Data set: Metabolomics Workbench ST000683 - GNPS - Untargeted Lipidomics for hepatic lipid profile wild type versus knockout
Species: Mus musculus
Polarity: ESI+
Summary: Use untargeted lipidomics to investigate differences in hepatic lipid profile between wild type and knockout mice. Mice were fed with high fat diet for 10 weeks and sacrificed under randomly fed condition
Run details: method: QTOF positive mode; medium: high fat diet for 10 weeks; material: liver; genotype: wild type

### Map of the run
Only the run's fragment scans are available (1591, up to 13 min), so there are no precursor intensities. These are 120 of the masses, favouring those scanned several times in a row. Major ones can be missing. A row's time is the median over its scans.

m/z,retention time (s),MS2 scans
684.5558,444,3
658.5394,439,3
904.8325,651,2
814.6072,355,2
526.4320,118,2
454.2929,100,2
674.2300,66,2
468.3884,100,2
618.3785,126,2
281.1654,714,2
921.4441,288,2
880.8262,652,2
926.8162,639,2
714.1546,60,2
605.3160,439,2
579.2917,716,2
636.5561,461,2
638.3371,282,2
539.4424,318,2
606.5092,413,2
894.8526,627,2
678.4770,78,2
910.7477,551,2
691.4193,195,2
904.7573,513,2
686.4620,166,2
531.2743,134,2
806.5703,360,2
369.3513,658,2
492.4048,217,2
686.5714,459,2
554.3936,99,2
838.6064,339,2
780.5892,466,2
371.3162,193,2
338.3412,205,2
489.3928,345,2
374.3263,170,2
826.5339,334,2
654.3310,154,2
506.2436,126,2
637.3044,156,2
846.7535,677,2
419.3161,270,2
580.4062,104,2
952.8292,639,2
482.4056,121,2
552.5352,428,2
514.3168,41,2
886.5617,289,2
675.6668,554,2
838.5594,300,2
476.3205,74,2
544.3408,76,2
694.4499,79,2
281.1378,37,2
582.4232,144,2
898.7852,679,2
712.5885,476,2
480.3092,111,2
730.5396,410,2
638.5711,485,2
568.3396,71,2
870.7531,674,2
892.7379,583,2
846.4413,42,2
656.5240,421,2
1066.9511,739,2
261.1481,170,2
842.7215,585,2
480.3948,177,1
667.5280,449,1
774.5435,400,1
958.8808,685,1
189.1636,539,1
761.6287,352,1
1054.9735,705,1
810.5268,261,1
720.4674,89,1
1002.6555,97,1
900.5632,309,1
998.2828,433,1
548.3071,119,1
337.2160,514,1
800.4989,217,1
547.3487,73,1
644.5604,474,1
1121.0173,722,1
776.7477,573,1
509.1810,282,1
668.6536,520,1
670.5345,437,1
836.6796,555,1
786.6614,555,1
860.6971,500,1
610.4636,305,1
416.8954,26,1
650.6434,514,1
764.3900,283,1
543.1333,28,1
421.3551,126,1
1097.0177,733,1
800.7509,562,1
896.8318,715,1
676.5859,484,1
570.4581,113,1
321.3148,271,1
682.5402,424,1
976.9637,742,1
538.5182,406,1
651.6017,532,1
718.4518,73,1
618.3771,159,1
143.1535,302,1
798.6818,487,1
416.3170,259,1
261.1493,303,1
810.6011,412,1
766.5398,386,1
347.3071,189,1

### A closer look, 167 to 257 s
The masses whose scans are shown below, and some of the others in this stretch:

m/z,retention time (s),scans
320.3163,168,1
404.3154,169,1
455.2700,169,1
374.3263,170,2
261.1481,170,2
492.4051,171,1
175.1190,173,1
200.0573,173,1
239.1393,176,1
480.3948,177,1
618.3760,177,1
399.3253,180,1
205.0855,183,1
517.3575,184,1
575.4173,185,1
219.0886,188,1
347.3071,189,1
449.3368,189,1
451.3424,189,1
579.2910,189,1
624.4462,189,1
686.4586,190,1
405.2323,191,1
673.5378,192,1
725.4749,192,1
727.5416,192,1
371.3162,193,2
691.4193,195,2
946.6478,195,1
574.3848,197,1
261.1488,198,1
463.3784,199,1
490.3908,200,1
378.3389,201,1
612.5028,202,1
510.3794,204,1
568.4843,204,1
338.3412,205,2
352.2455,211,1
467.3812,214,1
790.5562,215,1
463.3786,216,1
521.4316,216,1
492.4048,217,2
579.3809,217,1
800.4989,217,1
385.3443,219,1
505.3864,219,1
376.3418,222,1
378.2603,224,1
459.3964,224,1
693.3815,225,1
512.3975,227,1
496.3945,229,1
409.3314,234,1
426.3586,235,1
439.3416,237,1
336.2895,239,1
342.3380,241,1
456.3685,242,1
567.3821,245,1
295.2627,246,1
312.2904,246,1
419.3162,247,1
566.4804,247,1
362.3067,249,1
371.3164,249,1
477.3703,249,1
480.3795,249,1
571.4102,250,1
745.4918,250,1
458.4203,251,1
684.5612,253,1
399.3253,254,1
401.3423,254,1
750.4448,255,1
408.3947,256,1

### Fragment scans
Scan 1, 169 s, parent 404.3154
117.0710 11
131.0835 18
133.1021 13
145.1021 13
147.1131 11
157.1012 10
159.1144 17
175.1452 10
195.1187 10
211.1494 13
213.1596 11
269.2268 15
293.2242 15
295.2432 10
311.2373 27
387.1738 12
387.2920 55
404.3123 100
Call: Small ions: 157.1012 C12H13+, 145.1021 C11H13+, 133.1021 C10H13+.

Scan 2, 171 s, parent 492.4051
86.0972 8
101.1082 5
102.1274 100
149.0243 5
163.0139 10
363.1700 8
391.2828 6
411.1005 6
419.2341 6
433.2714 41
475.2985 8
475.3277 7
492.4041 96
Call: Small ions: 102.1274 C6H16N+, 86.0972 C5H12N+.

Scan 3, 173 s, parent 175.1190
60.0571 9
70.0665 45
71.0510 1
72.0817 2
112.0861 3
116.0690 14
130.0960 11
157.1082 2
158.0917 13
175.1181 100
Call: Putatively Arginine (C6H14N4O2, [M+H]+): N=C(N)NCCCC(N)C(=O)O. Belongs to Organic acids and derivatives > Carboxylic acids and derivatives.
Peak formulas, by exact mass:
72.0817 = C4H10N+
112.0861 = C5H10N3+
157.1082 = C6H13N4O+
158.0917 = C6H12N3O2+
175.1181 = C6H15N4O2+ (precursor)

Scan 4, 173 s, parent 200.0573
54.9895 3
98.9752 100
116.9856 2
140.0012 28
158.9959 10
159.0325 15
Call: Reads as calcium adduct ion (CaC7H14NO3+).

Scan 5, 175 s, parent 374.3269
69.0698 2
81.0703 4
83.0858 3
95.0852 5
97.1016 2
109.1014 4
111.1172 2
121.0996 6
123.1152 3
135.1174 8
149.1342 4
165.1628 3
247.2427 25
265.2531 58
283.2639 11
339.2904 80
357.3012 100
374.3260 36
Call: [M+NH4]+ of MG 18:1, C21H40O4.
Peak formulas, by exact mass:
81.0703 = C6H9+
95.0852 = C7H11+
135.1174 = C10H15+
247.2427 = C18H31+
265.2531 = C18H33O+
283.2639 = C18H35O2+
339.2904 = C21H39O3+
357.3012 = C21H41O4+
374.3260 = C21H44NO4+ (precursor)

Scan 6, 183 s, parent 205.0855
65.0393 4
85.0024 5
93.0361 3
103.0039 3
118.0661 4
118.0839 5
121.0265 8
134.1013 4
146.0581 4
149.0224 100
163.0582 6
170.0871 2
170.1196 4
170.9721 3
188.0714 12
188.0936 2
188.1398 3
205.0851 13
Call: [M+H-H2O]+ of C12H14O4; probably Monobutyl phthalate, CCCCOC(=O)c1ccccc1C(=O)O or a near isomer. Likely class: Benzene and substituted derivatives.
Peak formulas, by exact mass:
149.0224 = C8H5O3+
205.0851 = C12H13O3+ (precursor)
Candidates for C12H14O4 [M+H-H2O]+, with the chance of each:
Monobutyl phthalate, CCCCOC(=O)c1ccccc1C(=O)O: 0.37
other: 0.63

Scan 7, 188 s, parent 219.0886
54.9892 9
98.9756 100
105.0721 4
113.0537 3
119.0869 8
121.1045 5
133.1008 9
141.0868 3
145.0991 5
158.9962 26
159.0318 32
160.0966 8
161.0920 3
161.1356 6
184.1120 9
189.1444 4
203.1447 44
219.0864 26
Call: Reads as metal adduct ion.

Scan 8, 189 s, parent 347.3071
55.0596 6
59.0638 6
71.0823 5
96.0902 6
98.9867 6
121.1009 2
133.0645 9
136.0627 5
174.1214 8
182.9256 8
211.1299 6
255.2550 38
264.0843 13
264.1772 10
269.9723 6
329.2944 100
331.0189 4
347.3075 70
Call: Ion formula probably C20H41O4+. The selected precursor is its M+2 isotope peak.

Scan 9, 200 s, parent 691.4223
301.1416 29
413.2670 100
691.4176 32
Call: Ion formula probably C40H60NaO8+. A better scan would help confirm this.

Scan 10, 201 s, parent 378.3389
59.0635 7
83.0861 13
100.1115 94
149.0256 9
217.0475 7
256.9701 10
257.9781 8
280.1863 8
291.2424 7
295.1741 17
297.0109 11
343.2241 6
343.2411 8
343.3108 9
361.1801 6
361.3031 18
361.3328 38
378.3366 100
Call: Small ions: 100.1115 C6H14N+, 83.0861 C6H11+.

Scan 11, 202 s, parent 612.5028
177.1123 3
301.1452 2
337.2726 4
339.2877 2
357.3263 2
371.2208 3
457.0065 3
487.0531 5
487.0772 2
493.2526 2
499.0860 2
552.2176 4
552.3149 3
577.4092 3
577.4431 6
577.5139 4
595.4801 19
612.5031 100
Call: Ion formula probably C32H70NO9+.

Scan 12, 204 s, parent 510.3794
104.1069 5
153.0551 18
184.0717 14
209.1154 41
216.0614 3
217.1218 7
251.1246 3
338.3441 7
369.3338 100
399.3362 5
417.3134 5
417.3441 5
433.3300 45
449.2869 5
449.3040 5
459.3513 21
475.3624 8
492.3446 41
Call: Ion formula probably C29H52NO6+.

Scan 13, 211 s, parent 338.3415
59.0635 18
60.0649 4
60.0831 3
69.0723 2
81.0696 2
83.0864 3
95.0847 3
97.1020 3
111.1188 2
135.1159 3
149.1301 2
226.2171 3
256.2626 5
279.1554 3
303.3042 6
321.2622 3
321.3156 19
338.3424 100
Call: A weak lead: FA 22:1 amide, C22H43NO, [M+H]+.
Peak formulas, by exact mass:
81.0696 = C6H9+
83.0864 = C6H11+
95.0847 = C7H11+
97.1020 = C7H13+
135.1159 = C10H15+
226.2171 = C14H28NO+
256.2626 = C16H34NO+
303.3042 = C22H39+
321.3156 = C22H41O+
338.3424 = C22H44NO+ (precursor)

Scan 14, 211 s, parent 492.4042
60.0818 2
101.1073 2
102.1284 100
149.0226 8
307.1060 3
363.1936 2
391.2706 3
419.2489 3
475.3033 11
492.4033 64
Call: Ion formula probably C30H54NO4+. This spectrum alone may not be enough to confirm it.
Peak formulas, by exact mass:
149.0226 = C8H5O3+
492.4033 = C30H54NO4+ (precursor)

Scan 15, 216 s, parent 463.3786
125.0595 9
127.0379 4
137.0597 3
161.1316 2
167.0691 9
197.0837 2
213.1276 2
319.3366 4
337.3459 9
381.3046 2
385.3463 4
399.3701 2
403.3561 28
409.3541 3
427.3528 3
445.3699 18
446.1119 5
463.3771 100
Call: Mass differences fit H2O to 445.3699, C2H4O2 to 403.3561. Small ions: 161.1316 C12H17+.

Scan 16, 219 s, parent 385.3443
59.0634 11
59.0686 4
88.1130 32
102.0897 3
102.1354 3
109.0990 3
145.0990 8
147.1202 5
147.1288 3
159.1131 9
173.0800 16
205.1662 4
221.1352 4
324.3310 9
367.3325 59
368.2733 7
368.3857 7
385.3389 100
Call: Mass differences fit H2O to 367.3325. Small ions: 88.1130 C5H14N+. Formula candidates: C22H45N2O3+ 0.49.

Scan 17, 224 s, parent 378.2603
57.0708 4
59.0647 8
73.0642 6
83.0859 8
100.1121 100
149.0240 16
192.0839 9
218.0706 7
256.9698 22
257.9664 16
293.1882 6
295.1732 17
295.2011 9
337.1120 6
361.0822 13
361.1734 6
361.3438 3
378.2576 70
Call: Small ions: 100.1121 C6H14N+, 83.0859 C6H11+.

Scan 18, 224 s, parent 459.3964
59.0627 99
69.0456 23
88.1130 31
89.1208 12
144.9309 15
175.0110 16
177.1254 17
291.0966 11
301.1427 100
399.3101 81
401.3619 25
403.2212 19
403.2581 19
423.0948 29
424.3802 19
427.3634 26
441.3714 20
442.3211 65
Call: Small ions: 88.1130 C5H14N+, 69.0456 C3H5N2+.

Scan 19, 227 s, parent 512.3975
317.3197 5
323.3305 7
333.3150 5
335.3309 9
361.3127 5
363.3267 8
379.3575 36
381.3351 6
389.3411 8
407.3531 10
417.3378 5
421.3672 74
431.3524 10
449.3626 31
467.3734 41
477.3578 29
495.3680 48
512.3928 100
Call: C29H54NO6+; most likely C29H50O6 as [M+NH4]+. No structure assigned.
Peak formulas, by exact mass:
317.3197 = C23H41+
323.3305 = C22H43O+
333.3150 = C23H41O+
335.3309 = C23H43O+
363.3267 = C24H43O2+
379.3575 = C25H47O2+
381.3351 = C24H45O3+
389.3411 = C26H45O2+
407.3531 = C26H47O3+
417.3378 = C27H45O3+
421.3672 = C27H49O3+
431.3524 = C28H47O3+
449.3626 = C28H49O4+
467.3734 = C28H51O5+
477.3578 = C29H49O5+
495.3680 = C29H51O6+
512.3928 = C29H54NO6+ (precursor)

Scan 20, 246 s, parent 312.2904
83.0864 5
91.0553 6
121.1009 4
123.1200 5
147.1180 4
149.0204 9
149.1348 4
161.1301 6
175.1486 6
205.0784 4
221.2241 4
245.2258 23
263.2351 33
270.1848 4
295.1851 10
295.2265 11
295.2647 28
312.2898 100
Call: Ion formula probably C19H38NO2+. A better scan would help confirm this.

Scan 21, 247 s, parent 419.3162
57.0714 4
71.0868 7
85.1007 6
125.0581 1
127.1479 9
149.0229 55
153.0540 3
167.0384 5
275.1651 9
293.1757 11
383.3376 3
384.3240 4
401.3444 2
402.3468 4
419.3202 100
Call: Formula candidates: C26H43O4+ 0.70. Top candidate: [M+H]+ of C26H42O4. Assuming C26H43O4+: assigned product ions: 293.1757 C17H25O4+, 275.1651 C17H23O3+, 153.0540 C8H9O3+, 149.0229 C8H5O3+, 127.1479 C9H19+, 85.1007 C6H13+. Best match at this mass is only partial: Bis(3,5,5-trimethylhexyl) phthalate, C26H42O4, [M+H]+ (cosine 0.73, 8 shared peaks).

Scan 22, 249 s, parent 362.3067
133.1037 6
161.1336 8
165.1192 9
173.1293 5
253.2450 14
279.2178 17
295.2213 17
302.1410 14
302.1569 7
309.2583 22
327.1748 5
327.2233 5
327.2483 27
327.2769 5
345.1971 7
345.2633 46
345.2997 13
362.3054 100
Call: Ion formula probably C23H40NO2+. A better scan would help confirm this.

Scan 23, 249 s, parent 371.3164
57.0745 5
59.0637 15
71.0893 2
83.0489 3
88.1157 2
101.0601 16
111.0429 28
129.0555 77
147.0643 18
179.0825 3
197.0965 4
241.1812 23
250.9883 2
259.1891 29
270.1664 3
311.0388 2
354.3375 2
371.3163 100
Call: [M+H]+ of C22H42O4; best candidate, uncertain: Di(2-ethylhexyl) adipate, CCCCC(CC)COC(=O)CCCCC(=O)OCC(CC)CCCC. Likely class: Fatty Acyls.
Peak formulas, by exact mass:
83.0489 = C5H7O+
101.0601 = C5H9O2+
129.0555 = C6H9O3+
147.0643 = C6H11O4+
241.1812 = C14H25O3+
259.1891 = C14H27O4+
371.3163 = C22H43O4+ (precursor)
Candidates for C22H42O4 [M+H]+, with the chance of each:
Di(2-ethylhexyl) adipate, CCCCC(CC)COC(=O)CCCCC(=O)OCC(CC)CCCC: 0.57
Dioctyl adipate, CCCCCCCCOC(=O)CCCCC(=O)OCCCCCCCC: 0.12
bis(6-methylheptyl) hexanedioate, CC(C)CCCCCOC(=O)CCCCC(=O)OCCCCCC(C)C: 0.04
other: 0.27

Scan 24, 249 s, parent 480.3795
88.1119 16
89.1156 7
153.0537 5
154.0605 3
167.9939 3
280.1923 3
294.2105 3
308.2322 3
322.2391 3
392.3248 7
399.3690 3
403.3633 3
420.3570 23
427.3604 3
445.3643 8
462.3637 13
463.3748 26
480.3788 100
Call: Mass differences fit C2H4O2 to 420.3570. Small ions: 154.0605 C6H8N3O2+, 88.1119 C5H14N+. Formula candidates: C27H50N3O4+ 0.15.

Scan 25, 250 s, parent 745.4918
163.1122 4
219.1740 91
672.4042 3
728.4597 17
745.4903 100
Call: [M+NH4]+ of C44H61N3O6; best candidate, uncertain: CC(C)(C)c1cc(Cn2c(=O)n(Cc3cc(C(C)(C)C)c(O)c(C(C)(C)C)c3)c(=O)n(Cc3cc(C(C)(C)C)c(O)c(C(C)(C)C)c3)c2=O)ccc1O. Likely class: Benzene and substituted derivatives.
Peak formulas, by exact mass:
163.1122 = C11H15O+
219.1740 = C15H23O+
728.4597 = C44H62N3O6+
745.4903 = C44H65N4O6+ (precursor)
Candidates for C44H61N3O6 [M+NH4]+, with the chance of each:
CC(C)(C)c1cc(Cn2c(=O)n(Cc3cc(C(C)(C)C)c(O)c(C(C)(C)C)c3)c(=O)n(Cc3cc(C(C)(C)C)c(O)c(C(C)(C)C)c3)c2=O)ccc1O: 0.67
other: 0.33

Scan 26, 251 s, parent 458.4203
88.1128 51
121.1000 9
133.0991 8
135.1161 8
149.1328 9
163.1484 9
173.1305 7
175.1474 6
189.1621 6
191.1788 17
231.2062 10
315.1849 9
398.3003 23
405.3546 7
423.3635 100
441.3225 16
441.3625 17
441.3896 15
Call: Small ions: 163.1484 C12H19+, 149.1328 C11H17+, 135.1161 C10H15+, 88.1128 C5H14N+.

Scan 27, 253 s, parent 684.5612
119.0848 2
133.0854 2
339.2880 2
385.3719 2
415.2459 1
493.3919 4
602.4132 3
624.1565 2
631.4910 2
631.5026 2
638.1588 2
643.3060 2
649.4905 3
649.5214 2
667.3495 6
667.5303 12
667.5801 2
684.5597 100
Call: Ion formula probably C36H78NO10+. A better scan would help confirm this.

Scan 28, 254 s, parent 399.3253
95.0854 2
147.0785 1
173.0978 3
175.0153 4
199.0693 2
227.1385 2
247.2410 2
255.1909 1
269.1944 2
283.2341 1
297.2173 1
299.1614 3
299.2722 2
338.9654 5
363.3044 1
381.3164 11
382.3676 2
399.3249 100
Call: The ion is C27H43O2+.

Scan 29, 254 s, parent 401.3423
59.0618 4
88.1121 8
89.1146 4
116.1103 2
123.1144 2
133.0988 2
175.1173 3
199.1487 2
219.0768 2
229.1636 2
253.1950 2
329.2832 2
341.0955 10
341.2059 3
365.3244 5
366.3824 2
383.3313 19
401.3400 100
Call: The ion is C27H45O2+.

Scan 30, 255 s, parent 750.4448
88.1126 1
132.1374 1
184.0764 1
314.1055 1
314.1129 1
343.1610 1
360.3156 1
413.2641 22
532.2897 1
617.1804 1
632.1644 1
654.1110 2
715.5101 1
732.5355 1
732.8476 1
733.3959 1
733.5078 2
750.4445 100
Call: Elutes with scan 25, and the two masses fit one molecule, C44H61N3O6, as [M+NH4]+ there and [M+Na]+ here. [M+Na]+ of C44H61N3O6; best candidate, uncertain: CC(C)(C)c1cc(Cn2c(=O)n(Cc3cc(C(C)(C)C)c(O)c(C(C)(C)C)c3)c(=O)n(Cc3cc(C(C)(C)C)c(O)c(C(C)(C)C)c3)c2=O)ccc1O. Another ion of the same compound would help confirm this.

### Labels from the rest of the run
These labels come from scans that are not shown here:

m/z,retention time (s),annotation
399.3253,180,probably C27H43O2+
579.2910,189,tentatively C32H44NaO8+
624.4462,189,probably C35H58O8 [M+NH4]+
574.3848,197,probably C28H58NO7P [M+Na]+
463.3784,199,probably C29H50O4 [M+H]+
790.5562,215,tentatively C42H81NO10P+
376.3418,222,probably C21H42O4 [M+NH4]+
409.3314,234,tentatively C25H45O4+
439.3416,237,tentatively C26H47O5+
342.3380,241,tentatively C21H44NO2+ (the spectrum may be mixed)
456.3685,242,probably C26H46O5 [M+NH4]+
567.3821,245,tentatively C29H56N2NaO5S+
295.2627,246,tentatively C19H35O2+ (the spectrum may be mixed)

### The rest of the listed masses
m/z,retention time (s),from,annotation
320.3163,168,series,"probably an ethoxylated polymer, one of a series with steps of C2H4O"
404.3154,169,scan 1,not assigned
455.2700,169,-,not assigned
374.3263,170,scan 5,"MG 18:1, C21H40O4 [M+NH4]+"
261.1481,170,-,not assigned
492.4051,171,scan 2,not assigned
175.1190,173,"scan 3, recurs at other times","putatively Arginine, C6H14N4O2 [M+H]+ (perhaps background, or a peak's tail)"
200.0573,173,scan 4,probably a calcium adduct ion
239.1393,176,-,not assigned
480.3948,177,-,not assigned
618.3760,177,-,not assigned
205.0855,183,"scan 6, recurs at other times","likely Monobutyl phthalate or an isomer, C12H14O4 [M+H-H2O]+, usually a lab contaminant (perhaps background, or a peak's tail)"
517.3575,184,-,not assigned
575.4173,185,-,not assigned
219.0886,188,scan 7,probably a metal adduct ion
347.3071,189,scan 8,perhaps an isotope peak of C20H41O4+
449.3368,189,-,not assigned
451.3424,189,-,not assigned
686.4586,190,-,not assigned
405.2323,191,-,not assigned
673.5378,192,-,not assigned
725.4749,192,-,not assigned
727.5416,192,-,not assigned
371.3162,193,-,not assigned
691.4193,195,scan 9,tentatively C40H60NaO8+
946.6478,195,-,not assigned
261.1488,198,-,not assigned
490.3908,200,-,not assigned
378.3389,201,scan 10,not assigned
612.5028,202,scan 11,tentatively C32H70NO9+
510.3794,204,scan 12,tentatively C29H52NO6+
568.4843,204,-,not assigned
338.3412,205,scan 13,"tentatively FA 22:1 amide, C22H43NO [M+H]+, usually a lab contaminant"
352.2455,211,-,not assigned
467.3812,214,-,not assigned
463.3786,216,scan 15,not assigned
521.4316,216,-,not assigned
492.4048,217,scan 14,tentatively C30H54NO4+
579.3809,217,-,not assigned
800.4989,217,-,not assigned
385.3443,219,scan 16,not assigned
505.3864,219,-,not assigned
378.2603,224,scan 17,not assigned
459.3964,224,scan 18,not assigned
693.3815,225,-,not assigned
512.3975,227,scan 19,probably C29H50O6 [M+NH4]+
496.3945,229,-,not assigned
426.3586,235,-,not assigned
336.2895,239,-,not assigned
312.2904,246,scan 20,tentatively C19H38NO2+
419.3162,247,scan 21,not assigned
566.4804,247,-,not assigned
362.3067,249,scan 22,tentatively C23H40NO2+
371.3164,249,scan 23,"tentatively Di(2-ethylhexyl) adipate, C22H42O4 [M+H]+, usually a lab contaminant"
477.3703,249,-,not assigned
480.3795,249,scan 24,not assigned
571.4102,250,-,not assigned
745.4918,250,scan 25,"tentatively CC(C)(C)c1cc(Cn2c(=O)n(Cc3cc(C(C)(C)C)c(O)c(C(C)(C)C)c3)c(=O)n(Cc3cc(C(C)(C)C)c(O)c(C(C)(C)C)c3)c2=O)ccc1O, C44H61N3O6 [M+NH4]+, usually a lab contaminant"
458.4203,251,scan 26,not assigned
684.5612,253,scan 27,tentatively C36H78NO10+
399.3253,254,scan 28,probably C27H43O2+
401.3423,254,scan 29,probably C27H45O2+
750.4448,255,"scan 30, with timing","probably [M+Na]+ of the molecule that gives 745.4918 (C44H61N3O6), usually a lab contaminant"
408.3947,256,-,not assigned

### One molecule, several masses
- At 250 s, 2 masses probably come from one molecule, tentatively CC(C)(C)c1cc(Cn2c(=O)n(Cc3cc(C(C)(C)C)c(O)c(C(C)(C)C)c3)c(=O)n(Cc3cc(C(C)(C)C)c(O)c(C(C)(C)C)c3)c2=O)ccc1O (C44H61N3O6), usually a lab contaminant: 745.4918 [M+NH4]+ and 750.4448 [M+Na]+.